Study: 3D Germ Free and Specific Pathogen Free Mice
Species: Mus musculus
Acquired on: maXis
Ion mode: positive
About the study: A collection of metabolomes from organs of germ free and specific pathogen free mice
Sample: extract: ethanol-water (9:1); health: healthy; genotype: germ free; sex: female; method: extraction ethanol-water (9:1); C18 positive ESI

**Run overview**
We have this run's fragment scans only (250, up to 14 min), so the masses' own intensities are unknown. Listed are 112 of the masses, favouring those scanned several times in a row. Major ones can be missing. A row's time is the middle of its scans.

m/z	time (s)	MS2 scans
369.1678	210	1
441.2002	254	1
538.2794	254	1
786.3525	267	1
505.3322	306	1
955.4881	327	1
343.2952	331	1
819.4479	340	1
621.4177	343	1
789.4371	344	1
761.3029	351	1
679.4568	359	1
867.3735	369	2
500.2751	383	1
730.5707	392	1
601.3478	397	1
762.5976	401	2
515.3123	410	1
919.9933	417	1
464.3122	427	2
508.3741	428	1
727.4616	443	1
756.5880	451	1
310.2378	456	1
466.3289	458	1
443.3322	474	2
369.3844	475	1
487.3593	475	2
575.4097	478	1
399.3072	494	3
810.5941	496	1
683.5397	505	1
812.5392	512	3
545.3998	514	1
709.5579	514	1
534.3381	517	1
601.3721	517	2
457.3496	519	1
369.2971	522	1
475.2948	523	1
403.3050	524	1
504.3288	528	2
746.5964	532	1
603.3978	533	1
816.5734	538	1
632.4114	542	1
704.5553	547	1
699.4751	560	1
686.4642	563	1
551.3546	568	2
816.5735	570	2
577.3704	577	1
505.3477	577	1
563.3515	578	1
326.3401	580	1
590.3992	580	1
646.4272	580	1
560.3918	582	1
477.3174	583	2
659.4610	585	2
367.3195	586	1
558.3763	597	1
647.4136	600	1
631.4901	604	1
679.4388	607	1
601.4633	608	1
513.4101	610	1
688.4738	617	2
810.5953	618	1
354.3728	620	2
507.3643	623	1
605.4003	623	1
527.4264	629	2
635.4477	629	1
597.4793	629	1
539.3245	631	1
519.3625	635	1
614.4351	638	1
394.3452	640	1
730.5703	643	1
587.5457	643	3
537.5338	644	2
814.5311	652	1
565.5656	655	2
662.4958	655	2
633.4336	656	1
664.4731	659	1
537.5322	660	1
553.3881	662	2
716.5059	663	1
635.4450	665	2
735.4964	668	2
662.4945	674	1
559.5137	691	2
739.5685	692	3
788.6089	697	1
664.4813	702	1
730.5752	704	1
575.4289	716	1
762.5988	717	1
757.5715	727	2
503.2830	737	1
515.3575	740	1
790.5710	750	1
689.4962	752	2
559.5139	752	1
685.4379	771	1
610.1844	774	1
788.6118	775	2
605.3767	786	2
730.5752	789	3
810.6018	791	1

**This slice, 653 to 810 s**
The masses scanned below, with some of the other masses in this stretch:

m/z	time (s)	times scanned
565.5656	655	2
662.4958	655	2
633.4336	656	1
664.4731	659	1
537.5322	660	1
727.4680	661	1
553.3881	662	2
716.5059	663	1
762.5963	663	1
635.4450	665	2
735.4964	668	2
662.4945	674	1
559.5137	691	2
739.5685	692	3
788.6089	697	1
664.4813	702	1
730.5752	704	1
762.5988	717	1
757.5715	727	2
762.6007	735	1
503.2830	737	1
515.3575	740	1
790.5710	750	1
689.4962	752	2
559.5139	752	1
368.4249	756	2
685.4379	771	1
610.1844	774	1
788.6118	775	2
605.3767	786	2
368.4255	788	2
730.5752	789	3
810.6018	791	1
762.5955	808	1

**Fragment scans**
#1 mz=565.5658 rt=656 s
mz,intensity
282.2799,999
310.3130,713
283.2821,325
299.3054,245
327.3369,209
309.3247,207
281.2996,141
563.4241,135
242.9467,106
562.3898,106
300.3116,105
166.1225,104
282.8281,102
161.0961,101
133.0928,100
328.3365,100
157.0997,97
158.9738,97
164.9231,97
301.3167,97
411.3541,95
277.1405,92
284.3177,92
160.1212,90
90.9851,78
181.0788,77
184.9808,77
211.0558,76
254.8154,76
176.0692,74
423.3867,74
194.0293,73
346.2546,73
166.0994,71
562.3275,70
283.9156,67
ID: Tentative composition C36H73N2O2+. Estimated probability 0.66.
Ranked candidates for C36H72N2O2 [M+H]+:
  0.35 N-[2-(hexadecanoylamino)ethyl]octadecanamide, CCCCCCCCCCCCCCCCCC(=O)NCCNC(=O)CCCCCCCCCCCCCCC
  0.09 N-[4-(hexadecanoylamino)butyl]hexadecanamide, CCCCCCCCCCCCCCCC(=O)NCCCCNC(=O)CCCCCCCCCCCCCCC
  0.56 not listed
Peaks:
  161.0961 C11H13O+
  166.1225 C10H16NO+
  282.2799 C18H36NO+
  299.3054 C18H39N2O+
  309.3247 C20H41N2+
  327.3369 C20H43N2O+

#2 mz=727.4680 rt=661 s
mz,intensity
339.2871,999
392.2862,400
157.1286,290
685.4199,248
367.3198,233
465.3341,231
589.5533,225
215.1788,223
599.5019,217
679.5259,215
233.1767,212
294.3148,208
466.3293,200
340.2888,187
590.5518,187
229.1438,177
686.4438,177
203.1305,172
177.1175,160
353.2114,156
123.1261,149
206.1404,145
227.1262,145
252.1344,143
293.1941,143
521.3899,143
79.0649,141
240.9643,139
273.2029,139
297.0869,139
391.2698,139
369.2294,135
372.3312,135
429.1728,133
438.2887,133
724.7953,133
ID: Losses from the precursor: C3H6 to 685.4199.

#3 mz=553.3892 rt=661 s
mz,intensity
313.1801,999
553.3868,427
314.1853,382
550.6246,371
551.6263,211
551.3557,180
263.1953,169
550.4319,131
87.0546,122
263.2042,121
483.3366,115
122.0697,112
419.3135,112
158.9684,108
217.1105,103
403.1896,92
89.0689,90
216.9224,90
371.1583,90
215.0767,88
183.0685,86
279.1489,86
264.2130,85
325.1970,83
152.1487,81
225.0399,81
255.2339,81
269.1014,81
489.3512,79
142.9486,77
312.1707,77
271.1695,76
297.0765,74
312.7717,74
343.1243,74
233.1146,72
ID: Likely vitamin e succinate, Cc1c(C)c2c(c(C)c1OC(=O)CCC(=O)O)CCC(C)(CCCC(C)CCCC(C)CCCC(C)C)O2 or a close isomer (C33H54O5, [M+Na]+). A better scan would help confirm this. Estimated probability 0.73.
Ranked candidates for C33H54O5 [M+Na]+:
  0.44 vitamin e succinate, Cc1c(C)c2c(c(C)c1OC(=O)CCC(=O)O)CCC(C)(CCCC(C)CCCC(C)CCCC(C)C)O2
  0.56 not listed
Peaks:
  233.1146 C12H18NaO3+
  271.1695 C18H23O2+
  313.1801 C20H25O3+
  325.1970 C16H30NaO5+
  553.3868 C33H54NaO5+ (precursor)

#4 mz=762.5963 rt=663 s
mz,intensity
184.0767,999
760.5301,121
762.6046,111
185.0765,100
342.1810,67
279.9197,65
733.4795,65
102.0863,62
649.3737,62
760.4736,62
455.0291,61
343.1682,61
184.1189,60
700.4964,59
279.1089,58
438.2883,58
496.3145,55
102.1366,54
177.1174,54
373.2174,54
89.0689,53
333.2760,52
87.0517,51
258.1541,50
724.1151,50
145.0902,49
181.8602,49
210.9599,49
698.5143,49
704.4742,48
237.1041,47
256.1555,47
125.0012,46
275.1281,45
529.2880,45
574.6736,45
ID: Probably PC 34:0, C42H84NO8P, as [M+H]+. Estimated probability 0.74.
Peaks:
  184.0767 C12H10NO+
  256.1555 C13H22NO4+
  275.1281 C16H19O4+
  342.1810 C17H29NO4P+
  762.6046 C42H85NO8P+ (precursor)

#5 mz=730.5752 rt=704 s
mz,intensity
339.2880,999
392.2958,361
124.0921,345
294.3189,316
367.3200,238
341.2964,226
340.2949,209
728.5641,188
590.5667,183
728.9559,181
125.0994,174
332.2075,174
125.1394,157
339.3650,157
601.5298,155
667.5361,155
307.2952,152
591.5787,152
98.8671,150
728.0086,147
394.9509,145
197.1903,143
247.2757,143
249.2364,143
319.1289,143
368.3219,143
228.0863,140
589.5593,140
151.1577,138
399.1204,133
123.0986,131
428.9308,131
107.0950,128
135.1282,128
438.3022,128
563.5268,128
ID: Composition C41H81NO7P+; not identified further.

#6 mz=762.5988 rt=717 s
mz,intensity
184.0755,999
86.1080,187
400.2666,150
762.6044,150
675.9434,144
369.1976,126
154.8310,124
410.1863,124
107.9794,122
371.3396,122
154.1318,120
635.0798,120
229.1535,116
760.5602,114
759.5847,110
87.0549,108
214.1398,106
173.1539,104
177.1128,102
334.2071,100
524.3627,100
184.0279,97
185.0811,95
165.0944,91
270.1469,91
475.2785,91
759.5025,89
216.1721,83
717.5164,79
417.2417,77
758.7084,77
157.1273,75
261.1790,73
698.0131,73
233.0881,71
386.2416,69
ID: Probably PC 34:0, C42H84NO8P, as [M+H]+.

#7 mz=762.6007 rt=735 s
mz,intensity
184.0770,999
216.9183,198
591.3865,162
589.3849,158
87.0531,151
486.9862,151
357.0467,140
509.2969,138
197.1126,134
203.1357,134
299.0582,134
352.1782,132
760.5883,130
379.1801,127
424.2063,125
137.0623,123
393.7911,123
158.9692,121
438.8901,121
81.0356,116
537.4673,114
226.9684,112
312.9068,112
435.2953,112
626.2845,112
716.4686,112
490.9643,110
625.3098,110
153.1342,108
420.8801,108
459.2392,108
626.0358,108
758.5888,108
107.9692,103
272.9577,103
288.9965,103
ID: Tentative composition C42H85NO8P+.

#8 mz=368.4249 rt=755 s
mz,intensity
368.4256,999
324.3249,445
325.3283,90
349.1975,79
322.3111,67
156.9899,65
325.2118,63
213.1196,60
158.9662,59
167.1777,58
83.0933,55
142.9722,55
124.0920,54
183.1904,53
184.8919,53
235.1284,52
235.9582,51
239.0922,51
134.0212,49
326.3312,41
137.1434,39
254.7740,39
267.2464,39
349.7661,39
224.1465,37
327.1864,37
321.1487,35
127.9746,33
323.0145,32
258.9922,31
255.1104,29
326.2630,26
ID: Tentative composition C25H54N+.

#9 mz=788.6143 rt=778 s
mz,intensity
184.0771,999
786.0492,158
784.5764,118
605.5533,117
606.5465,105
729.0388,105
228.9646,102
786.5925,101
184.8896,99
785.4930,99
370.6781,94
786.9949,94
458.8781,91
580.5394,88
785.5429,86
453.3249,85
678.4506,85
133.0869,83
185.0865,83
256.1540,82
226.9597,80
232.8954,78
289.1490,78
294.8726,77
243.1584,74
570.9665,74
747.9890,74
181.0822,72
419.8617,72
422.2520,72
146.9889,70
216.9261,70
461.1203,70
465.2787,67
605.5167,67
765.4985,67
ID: Tentative composition C44H87NO8P+.

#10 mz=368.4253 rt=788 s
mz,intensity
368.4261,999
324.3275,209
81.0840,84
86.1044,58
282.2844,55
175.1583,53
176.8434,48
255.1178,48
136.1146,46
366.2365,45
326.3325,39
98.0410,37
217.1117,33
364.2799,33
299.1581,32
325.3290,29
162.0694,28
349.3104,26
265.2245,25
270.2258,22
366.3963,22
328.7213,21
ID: Tentative composition C25H54N+. A better scan would help confirm this.

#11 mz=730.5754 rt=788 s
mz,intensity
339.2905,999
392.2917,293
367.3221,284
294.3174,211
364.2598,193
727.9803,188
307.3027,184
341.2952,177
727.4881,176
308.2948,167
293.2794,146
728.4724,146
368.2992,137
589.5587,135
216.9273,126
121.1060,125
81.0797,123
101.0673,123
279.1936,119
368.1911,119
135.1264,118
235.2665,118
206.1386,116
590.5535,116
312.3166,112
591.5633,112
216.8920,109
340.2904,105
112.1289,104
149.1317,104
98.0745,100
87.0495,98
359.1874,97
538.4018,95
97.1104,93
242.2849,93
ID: Ion C41H81NO7P+, likely [M+H]+ of C41H80NO7P; structure open.

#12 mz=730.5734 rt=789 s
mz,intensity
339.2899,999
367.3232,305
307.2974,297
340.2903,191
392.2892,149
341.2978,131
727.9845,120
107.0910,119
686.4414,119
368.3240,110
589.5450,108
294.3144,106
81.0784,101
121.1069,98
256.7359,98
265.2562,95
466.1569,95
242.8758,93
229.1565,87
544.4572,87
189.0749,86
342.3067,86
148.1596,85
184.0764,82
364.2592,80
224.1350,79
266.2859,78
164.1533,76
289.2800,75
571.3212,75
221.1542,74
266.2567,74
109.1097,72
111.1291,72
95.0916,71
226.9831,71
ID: Composition C41H81NO7P+; not identified further. Estimated probability 0.99. Class: Glycerophospholipids.
Peaks:
  184.0764 C12H10NO+
  221.1542 C14H21O2+
  266.2859 C18H36N+
  294.3144 C20H40N+
  339.2899 C21H39O3+
  364.2592 C18H39NO4P+
  367.3232 C26H41N+•

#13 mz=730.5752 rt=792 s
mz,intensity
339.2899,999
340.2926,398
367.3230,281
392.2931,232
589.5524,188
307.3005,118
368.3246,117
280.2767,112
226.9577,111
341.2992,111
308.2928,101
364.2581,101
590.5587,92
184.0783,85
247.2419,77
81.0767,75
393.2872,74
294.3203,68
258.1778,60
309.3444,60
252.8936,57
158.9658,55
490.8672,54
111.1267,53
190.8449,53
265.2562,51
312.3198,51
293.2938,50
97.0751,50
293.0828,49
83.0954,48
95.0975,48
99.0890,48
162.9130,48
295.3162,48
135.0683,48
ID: Composition C41H81NO7P+; not identified further. Estimated probability 1.00.
Peaks:
  247.2419 C18H31+
  307.3005 C21H39O+
  308.2928 C20H38NO+
  339.2899 C21H39O3+
  367.3230 C26H41N+•
  589.5524 C39H73O3+ (C2H8NO4P lost)

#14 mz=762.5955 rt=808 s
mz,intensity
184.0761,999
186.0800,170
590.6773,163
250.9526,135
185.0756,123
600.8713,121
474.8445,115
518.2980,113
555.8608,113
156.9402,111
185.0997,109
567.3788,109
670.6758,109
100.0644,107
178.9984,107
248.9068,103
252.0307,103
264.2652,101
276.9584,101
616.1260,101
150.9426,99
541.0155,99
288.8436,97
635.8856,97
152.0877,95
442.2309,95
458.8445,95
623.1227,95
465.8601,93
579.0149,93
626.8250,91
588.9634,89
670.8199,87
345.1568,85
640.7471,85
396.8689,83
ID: Tentative composition C42H85NO8P+. A better scan would help confirm this. Some main peaks are unassigned, so the spectrum may be mixed.

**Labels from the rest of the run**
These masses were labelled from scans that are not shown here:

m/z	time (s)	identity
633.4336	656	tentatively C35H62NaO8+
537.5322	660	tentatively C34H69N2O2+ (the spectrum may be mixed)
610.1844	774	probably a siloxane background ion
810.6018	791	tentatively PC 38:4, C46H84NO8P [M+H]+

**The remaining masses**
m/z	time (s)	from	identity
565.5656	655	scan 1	tentatively C36H73N2O2+
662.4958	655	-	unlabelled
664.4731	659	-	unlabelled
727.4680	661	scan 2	unlabelled
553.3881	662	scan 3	likely vitamin e succinate or an isomer, C33H54O5 [M+Na]+
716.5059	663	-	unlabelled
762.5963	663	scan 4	likely PC 34:0, C42H84NO8P [M+H]+
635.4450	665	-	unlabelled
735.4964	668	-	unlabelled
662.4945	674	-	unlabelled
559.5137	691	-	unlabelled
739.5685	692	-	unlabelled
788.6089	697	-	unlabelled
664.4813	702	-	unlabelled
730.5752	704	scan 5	probably C41H81NO7P+
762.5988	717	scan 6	likely PC 34:0, C42H84NO8P [M+H]+
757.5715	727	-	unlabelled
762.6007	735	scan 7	tentatively C42H85NO8P+
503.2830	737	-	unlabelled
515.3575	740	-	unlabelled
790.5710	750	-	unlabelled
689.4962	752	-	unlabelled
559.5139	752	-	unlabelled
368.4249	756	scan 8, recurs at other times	tentatively C25H54N+ (perhaps background, or a peak's tail)
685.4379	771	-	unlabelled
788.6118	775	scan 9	tentatively C44H87NO8P+
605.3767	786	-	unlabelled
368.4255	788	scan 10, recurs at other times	tentatively C25H54N+ (perhaps background, or a peak's tail)
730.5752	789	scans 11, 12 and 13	probably C41H80NO7P [M+H]+
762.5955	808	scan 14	tentatively C42H85NO8P+ (the spectrum may be mixed)